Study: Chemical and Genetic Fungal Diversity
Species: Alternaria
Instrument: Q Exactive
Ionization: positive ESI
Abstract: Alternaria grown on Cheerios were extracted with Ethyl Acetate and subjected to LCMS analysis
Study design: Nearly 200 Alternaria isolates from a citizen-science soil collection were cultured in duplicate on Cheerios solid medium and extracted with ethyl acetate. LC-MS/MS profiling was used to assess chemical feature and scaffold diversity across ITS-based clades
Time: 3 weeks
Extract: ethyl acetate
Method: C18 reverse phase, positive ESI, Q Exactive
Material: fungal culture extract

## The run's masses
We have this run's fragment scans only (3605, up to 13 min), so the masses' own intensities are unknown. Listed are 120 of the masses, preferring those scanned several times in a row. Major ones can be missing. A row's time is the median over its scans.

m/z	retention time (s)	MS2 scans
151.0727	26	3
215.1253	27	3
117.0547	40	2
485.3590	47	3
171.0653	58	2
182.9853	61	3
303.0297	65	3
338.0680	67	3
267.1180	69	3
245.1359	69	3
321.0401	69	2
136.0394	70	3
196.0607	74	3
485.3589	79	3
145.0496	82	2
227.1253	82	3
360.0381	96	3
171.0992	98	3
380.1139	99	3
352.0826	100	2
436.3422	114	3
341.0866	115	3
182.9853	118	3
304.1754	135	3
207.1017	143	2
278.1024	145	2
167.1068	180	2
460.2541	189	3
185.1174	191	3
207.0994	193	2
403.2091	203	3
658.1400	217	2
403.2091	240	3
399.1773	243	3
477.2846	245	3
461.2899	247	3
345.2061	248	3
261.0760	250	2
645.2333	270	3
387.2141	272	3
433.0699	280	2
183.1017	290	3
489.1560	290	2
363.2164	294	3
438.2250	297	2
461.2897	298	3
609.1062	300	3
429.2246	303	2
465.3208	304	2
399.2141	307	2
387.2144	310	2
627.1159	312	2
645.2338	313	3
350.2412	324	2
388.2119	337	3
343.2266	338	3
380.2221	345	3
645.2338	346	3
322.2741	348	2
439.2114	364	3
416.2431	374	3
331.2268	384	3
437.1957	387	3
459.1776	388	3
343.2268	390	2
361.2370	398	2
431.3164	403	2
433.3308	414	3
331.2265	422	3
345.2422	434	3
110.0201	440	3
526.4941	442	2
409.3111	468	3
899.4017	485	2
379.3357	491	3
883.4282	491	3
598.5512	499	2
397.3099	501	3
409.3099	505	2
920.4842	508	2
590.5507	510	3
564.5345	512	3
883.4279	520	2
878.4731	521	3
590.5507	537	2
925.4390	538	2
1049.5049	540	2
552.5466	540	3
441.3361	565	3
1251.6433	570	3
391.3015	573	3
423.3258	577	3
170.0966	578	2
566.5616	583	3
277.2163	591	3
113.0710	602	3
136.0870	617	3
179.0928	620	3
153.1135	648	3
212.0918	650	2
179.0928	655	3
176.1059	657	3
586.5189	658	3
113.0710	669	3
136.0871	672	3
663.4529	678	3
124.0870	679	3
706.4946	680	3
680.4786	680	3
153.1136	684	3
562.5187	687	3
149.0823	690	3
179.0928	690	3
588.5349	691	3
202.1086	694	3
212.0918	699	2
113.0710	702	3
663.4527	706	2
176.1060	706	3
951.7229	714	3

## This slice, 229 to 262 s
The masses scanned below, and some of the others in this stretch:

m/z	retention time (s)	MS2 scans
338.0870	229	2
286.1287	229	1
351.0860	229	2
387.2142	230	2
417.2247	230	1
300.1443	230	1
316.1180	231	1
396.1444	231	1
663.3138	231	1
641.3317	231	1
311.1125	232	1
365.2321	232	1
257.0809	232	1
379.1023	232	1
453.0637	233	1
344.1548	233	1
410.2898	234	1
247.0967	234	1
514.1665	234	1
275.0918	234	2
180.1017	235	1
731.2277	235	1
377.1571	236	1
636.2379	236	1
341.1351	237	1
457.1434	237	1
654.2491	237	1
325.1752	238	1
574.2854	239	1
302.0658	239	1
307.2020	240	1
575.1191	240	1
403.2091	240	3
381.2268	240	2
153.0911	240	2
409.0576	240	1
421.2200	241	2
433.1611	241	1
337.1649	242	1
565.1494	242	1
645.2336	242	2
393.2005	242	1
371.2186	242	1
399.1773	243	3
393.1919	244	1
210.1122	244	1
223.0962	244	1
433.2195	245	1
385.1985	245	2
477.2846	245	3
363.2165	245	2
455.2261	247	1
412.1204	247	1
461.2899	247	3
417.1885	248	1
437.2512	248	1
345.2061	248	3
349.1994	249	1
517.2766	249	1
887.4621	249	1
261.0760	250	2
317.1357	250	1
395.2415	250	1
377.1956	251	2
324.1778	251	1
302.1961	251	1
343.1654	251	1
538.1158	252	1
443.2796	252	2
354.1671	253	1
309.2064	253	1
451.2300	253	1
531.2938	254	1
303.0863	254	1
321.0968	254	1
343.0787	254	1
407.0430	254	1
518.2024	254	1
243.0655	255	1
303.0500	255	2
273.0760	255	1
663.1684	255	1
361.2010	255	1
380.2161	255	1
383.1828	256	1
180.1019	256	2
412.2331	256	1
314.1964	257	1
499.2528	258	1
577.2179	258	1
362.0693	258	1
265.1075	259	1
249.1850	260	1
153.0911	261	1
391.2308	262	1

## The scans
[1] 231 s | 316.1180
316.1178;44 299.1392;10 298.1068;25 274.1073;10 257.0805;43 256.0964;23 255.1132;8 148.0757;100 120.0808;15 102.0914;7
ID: Assigned ions: 298.1068 C17H16NO4+, 274.1073 C15H16NO4+, 257.0805 C15H13O4+, 256.0964 C15H14NO3+, 148.0757 C9H10NO+, 120.0808 C8H10N+. Best ion formula, uncertain: C17H18NO5+.

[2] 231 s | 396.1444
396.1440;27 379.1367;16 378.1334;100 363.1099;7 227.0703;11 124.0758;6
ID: Fragments: 378.1334 C22H20NO5+, 227.0703 C14H11O3+, 124.0758 C7H10NO+. Best ion formula, uncertain: C22H22NO6+.

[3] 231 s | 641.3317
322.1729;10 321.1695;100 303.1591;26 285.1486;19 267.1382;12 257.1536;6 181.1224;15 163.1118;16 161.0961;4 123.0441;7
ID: Fragment formulas: 321.1695 C18H25O5+, 303.1591 C18H23O4+. Ion formula C36H49O10+; adduct and structure open.

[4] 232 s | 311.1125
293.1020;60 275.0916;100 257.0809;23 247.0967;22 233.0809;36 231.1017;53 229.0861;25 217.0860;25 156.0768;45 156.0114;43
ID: Peaks explained: 293.1020 C15H17O6+, 275.0916 C15H15O5+, 233.0809 C13H13O4+, 231.1017 C14H15O3+, 229.0861 C14H13O3+, 217.0860 C13H13O3+. Ion formula C15H19O7+; adduct and structure open.

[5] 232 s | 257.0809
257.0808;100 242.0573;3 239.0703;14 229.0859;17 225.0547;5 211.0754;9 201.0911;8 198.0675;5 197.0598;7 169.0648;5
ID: Fragments: 239.0703 C15H11O3+, 229.0859 C14H13O3+. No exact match. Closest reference: (R)Semivioxanthin, COc1cc(O)c2c(O)c3c(cc2c1)CC(C)OC3=O ([M+H]+ 275.0914), shifted by -18.0106 (-H2O). That gives C15H13O4+. Suggests water lost: an anhydro form, or an in-source dehydration ion of the same compound. The scaffold is a hypothesis.

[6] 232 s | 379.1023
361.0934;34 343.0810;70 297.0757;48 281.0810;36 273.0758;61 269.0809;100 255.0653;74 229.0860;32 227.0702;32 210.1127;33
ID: Assigned product ions: 269.0809 C16H13O4+, 255.0653 C15H11O4+. Likely formula C18H18O9 ([M+H]+, ion C18H19O9+).
Ranked candidates for C18H18O9 [M+H]+:
  Alternatain C, COc1cc(O)c2c(c1)C1=CC3OC(O)(C(=O)O)CC3(O)CC1(C)OC2=O 0.32
  other 0.68

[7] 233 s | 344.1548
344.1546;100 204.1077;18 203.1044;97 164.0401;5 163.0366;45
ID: Likely formula C18H24O5 ([M+Na]+, ion C18H24NaO5+). The selected precursor is its M+1 isotope peak.

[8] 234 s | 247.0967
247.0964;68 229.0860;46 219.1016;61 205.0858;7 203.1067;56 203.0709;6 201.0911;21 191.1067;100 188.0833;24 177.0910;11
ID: Peaks explained: 219.1016 C13H15O3+, 191.1067 C12H15O2+. Ion formula C14H15O4+; adduct and structure open.

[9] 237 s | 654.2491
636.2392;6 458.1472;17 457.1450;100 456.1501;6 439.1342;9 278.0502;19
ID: Assigned product ions: 636.2392 C28H33F3N7O7+, 278.0502 C8H7F3N5O3+. Formula C28H34F3N7O8 ([M+H]+), rings plus double bonds: 14. No structure assigned.

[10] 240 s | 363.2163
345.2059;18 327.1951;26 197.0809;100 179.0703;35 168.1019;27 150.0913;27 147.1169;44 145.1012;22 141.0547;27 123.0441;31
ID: Assigned product ions: 197.0809 C10H13O4+, 179.0703 C10H11O3+, 147.1169 C11H15+. Likely formula C21H30O5 ([M+H]+, ion C21H31O5+).

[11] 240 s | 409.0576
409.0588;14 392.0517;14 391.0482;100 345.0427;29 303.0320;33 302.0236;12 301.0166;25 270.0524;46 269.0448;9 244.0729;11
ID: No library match. Ranked ion formulas (unconfirmed): C18H17O9S+, score 0.33. Neutral losses: H2O to 391.0482, CH2O2 + H2O to 345.0427.

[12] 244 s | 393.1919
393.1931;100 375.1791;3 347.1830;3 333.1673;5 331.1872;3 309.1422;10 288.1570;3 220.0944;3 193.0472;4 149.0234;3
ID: Best ion formula, uncertain: C21H29O7+. A better scan would help confirm this.

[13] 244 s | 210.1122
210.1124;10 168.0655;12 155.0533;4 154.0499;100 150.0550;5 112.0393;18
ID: Peaks explained: 154.0499 C7H8NO3+, 112.0393 C5H6NO2+. Ion formula C11H16NO3+; adduct and structure open.

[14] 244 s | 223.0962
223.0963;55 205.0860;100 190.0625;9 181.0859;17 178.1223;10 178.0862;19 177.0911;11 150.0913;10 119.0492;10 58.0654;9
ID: Fragments: 205.0860 C12H13O3+, 181.0859 C10H13O3+, 177.0911 C11H13O2+, 119.0492 C8H7O+. Likely formula C12H14O4 ([M+H]+, ion C12H15O4+).

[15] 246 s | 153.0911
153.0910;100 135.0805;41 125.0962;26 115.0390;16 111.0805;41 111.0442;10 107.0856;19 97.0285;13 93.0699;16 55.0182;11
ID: Assigned product ions: 135.0805 C9H11O+, 125.0962 C8H13O+, 111.0805 C7H11O+, 107.0856 C8H11+, 97.0285 C5H5O2+, 93.0699 C7H9+. Ion formula C9H13O2+; adduct and structure open.

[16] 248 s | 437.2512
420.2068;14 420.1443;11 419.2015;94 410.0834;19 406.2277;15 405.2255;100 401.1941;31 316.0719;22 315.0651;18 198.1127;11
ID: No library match. No formula scored well. Neutral losses: CH4O to 405.2255.

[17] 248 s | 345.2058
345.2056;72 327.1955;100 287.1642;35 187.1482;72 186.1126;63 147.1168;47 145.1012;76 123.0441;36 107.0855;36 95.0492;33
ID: Comes out with scan 10, and together they fit one molecule, C21H30O5, as [M+H]+ there and [M+H-H2O]+ here. That would make the ion C21H29O4+.

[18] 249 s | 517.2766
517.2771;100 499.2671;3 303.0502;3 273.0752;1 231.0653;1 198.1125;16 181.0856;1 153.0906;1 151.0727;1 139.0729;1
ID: Fragments: 499.2671 C27H40NaO7+, 231.0653 C13H11O4+, 153.0906 C9H13O2+, 151.0727 C7H12NaO2+. Best ion formula, uncertain: C27H42NaO8+.

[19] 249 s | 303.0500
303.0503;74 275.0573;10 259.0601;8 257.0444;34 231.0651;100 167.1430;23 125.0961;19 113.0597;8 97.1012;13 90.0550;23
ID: Ion formula C15H11O7+; adduct and structure open.

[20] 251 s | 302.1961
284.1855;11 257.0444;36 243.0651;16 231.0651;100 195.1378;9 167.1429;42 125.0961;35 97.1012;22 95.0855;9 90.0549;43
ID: Fragments: 284.1855 C15H26NO4+, 167.1429 C11H19O+, 125.0961 C8H13O+, 97.1012 C7H13+, 95.0855 C7H11+, 90.0549 C3H8NO2+. Likely formula C15H27NO5 ([M+H]+, ion C15H28NO5+).

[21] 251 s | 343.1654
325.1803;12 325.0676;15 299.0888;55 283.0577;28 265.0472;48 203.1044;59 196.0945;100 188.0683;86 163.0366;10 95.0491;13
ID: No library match. No formula scored well. By mass alone: 95.0491 C6H7O+.

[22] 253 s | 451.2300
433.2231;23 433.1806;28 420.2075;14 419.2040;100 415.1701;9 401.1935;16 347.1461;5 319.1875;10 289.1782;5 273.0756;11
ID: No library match. No formula scored well. Neutral losses: CH4O to 419.2040, C5H8O4 to 319.1875.

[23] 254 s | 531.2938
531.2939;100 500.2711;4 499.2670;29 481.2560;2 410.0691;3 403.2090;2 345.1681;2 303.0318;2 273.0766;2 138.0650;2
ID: Fragments: 499.2670 C27H40NaO7+, 345.1681 C18H26NaO5+. Likely formula C28H44O8 ([M+Na]+, ion C28H44NaO8+). Class: Steroids and steroid derivatives.

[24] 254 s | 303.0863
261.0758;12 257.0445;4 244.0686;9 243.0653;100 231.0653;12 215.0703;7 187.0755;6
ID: Peaks explained: 261.0758 C14H13O5+, 243.0653 C14H11O4+, 231.0653 C13H11O4+. Ion formula C16H15O6+; adduct and structure open.

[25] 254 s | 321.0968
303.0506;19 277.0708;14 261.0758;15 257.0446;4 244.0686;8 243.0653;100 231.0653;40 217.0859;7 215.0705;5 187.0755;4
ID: Assigned ions: 277.0708 C14H13O6+, 261.0758 C14H13O5+, 243.0653 C14H11O4+, 231.0653 C13H11O4+. Likely formula C16H16O7 ([M+H]+, ion C16H17O7+).

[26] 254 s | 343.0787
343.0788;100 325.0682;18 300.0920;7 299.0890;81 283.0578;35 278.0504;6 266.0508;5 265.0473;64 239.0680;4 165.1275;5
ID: Elutes with scan 25, and together they fit one molecule, C16H16O7, as [M+H]+ there and [M+Na]+ here. So this ion is probably C16H16NaO7+.

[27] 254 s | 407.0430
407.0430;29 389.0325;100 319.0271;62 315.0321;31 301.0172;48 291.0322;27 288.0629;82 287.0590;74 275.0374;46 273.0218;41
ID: Peaks explained: 389.0325 C18H13O8S+, 319.0271 C15H11O6S+. Best ion formula, uncertain: C18H15O9S+.

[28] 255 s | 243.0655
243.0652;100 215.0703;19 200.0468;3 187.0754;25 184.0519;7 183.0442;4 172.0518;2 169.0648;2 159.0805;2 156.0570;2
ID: Fragment formulas: 215.0703 C13H11O3+, 187.0754 C12H11O2+, 183.0442 C12H7O2+, 169.0648 C12H9O+, 159.0805 C11H11O+. Ion formula C14H11O4+; adduct and structure open.

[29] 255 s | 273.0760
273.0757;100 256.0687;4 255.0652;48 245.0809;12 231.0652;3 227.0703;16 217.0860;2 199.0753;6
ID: Assigned ions: 255.0652 C15H11O4+, 245.0809 C14H13O4+, 227.0703 C14H11O3+, 199.0753 C13H11O2+. Ion formula C15H13O5+; adduct and structure open.

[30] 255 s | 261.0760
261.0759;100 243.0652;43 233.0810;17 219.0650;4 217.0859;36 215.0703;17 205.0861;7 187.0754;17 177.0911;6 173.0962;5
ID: Fragments: 243.0652 C14H11O4+, 217.0859 C13H13O3+. Likely formula C14H12O5 ([M+H]+, ion C14H13O5+).

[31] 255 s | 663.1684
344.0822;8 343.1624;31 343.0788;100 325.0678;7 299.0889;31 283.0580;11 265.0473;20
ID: Elutes with scan 25, and together they fit one molecule, C16H16O7, as [M+H]+ there and [2M+Na]+ here. The ion is then C32H32NaO14+.

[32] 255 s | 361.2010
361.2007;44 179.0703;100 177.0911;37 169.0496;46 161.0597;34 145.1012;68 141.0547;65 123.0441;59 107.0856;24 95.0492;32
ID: Ion formula C21H29O5+; adduct and structure open.

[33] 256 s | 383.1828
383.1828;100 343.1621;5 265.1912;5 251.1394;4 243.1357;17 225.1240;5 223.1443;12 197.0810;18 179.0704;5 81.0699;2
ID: Assigned ions: 243.1357 C14H20NaO2+, 197.0810 C10H13O4+. Best ion formula, uncertain: C21H28NaO5+.

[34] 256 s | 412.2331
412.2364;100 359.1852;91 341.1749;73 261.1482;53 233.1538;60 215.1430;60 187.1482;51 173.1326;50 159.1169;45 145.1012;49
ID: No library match. Ranked ion formulas (unconfirmed): C21H34NO7+, score 0.87. If C21H34NO7+: peaks explained: 359.1852 C21H27O5+, 341.1749 C21H25O4+, 233.1538 C15H21O2+, 215.1430 C15H19O+.

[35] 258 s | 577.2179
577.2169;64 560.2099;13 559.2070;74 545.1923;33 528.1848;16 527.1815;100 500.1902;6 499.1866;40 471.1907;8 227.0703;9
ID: Peaks explained: 559.2070 C31H31N2O8+, 545.1923 C30H29N2O8+, 527.1815 C30H27N2O7+, 499.1866 C29H27N2O6+, 471.1907 C28H27N2O5+, 227.0703 C14H11O3+. Likely formula C31H32N2O9 ([M+H]+, ion C31H33N2O9+).

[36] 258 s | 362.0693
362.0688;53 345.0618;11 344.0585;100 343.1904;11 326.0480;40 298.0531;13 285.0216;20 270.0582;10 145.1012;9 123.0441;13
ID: Fragments: 344.0585 C17H14NO5S+, 326.0480 C17H12NO4S+, 285.0216 C15H9O4S+. Likely formula C17H15NO6S ([M+H]+, ion C17H16NO6S+).

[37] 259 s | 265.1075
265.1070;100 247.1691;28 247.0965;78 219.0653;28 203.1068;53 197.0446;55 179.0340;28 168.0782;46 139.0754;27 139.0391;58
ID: Ion formula C14H17O5+; adduct and structure open.

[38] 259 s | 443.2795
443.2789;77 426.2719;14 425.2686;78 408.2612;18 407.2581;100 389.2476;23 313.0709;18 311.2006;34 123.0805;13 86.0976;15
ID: Assigned ions: 425.2686 C27H37O4+, 407.2581 C27H35O3+, 311.2006 C21H27O2+. The ion is best explained as C27H39O5+.

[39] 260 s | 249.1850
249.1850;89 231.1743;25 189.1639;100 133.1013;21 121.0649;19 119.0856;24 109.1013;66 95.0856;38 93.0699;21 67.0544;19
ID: Fragment formulas: 231.1743 C16H23O+, 189.1639 C14H21+, 119.0856 C9H11+, 109.1013 C8H13+, 95.0856 C7H11+, 93.0699 C7H9+. Ion formula C16H25O2+; adduct and structure open.

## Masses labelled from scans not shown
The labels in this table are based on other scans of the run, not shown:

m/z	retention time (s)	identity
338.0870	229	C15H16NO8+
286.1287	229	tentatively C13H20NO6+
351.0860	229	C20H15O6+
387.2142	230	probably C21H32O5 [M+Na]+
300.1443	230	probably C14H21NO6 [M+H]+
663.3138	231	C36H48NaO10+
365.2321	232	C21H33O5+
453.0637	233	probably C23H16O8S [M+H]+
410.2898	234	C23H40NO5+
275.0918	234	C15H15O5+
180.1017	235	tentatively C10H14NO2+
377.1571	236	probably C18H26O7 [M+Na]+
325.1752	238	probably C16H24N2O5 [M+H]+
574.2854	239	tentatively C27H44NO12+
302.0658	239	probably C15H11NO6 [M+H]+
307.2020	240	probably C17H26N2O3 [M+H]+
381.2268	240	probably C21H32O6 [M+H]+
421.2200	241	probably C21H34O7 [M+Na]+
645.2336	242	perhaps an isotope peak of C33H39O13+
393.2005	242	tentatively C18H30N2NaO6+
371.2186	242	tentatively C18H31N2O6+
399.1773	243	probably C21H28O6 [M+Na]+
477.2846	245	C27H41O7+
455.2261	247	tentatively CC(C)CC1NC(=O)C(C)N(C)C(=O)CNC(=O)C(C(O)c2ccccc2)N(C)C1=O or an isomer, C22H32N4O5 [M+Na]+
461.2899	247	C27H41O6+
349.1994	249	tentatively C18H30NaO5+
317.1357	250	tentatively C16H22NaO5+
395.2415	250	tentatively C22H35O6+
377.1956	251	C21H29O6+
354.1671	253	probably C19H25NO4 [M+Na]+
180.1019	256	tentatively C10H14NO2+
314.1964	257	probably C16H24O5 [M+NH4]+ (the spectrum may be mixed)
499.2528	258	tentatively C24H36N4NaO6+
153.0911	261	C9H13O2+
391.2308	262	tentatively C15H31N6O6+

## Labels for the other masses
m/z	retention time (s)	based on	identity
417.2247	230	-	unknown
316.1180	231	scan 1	tentatively C17H18NO5+
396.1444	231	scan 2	tentatively C22H22NO6+
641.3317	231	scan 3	C36H49O10+
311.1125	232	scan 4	C15H19O7+
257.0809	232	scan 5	C15H13O4+
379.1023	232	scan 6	probably C18H18O9 [M+H]+
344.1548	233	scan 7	perhaps an isotope peak of C18H24NaO5+
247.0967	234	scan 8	C14H15O4+
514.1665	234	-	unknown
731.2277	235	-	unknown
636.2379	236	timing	probably [M+H-H2O]+ of the molecule that gives 654.2491 (C28H34F3N7O8)
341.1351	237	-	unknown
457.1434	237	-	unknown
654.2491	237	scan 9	probably C28H34F3N7O8 [M+H]+
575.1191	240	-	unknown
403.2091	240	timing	probably [M+Na]+ of the molecule that gives 381.2268 (C21H32O6)
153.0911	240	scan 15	C9H13O2+
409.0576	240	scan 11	unknown
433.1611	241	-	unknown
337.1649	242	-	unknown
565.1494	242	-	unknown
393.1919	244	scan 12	tentatively C21H29O7+
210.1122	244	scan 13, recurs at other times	C11H16NO3+ (perhaps background, or a peak's tail)
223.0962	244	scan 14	probably C12H14O4 [M+H]+
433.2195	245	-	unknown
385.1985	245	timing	probably [M+Na]+ of the molecule that gives 363.2165 (C21H30O5)
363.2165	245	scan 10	probably C21H30O5 [M+H]+
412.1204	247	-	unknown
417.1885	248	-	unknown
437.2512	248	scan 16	unknown
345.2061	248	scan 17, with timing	probably [M+H-H2O]+ of the molecule that gives 363.2165 (C21H30O5)
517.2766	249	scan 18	tentatively C27H42NaO8+
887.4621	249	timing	probably [2M+Na]+ of the molecule that gives 455.2261 (C22H32N4O5)
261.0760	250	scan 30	probably C14H12O5 [M+H]+
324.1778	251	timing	probably [M+Na]+ of the molecule that gives 302.1961 (C15H27NO5)
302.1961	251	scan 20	probably C15H27NO5 [M+H]+
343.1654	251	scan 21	unknown
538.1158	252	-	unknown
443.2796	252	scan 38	C27H39O5+
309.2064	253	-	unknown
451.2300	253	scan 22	unknown
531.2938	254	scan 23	probably C28H44O8 [M+Na]+
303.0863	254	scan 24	C16H15O6+
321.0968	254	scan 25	probably C16H16O7 [M+H]+
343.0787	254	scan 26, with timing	probably [M+Na]+ of the molecule that gives 321.0968 (C16H16O7)
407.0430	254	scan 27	tentatively C18H15O9S+
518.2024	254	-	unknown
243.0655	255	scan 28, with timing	probably [M+H-H2O]+ of the molecule that gives 261.0760 (C14H12O5)
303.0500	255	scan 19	C15H11O7+
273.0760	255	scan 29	C15H13O5+
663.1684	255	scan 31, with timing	probably [2M+Na]+ of the molecule that gives 321.0968 (C16H16O7)
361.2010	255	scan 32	C21H29O5+
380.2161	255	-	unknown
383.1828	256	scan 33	tentatively C21H28NaO5+
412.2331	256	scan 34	unknown
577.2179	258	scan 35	probably C31H32N2O9 [M+H]+
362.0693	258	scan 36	probably C17H15NO6S [M+H]+
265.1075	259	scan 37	C14H17O5+
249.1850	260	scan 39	C16H25O2+

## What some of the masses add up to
- At 237 s, 2 masses probably come from one molecule, C28H34F3N7O8: 654.2491 [M+H]+ and 636.2379 [M+H-H2O]+.
- At 240 s, 2 masses probably come from one molecule, C21H32O6: 381.2268 [M+H]+ and 403.2091 [M+Na]+.
- At 245 s, 3 masses probably come from one molecule, C21H30O5: 363.2165 [M+H]+, 385.1985 [M+Na]+ and 345.2061 [M+H-H2O]+.
- At 247 s, 2 masses probably come from one molecule, tentatively CC(C)CC1NC(=O)C(C)N(C)C(=O)CNC(=O)C(C(O)c2ccccc2)N(C)C1=O or an isomer (C22H32N4O5): 455.2261 [M+Na]+ and 887.4621 [2M+Na]+.
- At 250 s, 2 masses probably come from one molecule, C14H12O5: 261.0760 [M+H]+ and 243.0655 [M+H-H2O]+.
- At 251 s, 2 masses probably come from one molecule, C15H27NO5: 302.1961 [M+H]+ and 324.1778 [M+Na]+.
- At 254 s, 3 masses probably come from one molecule, C16H16O7: 321.0968 [M+H]+, 343.0787 [M+Na]+ and 663.1684 [2M+Na]+.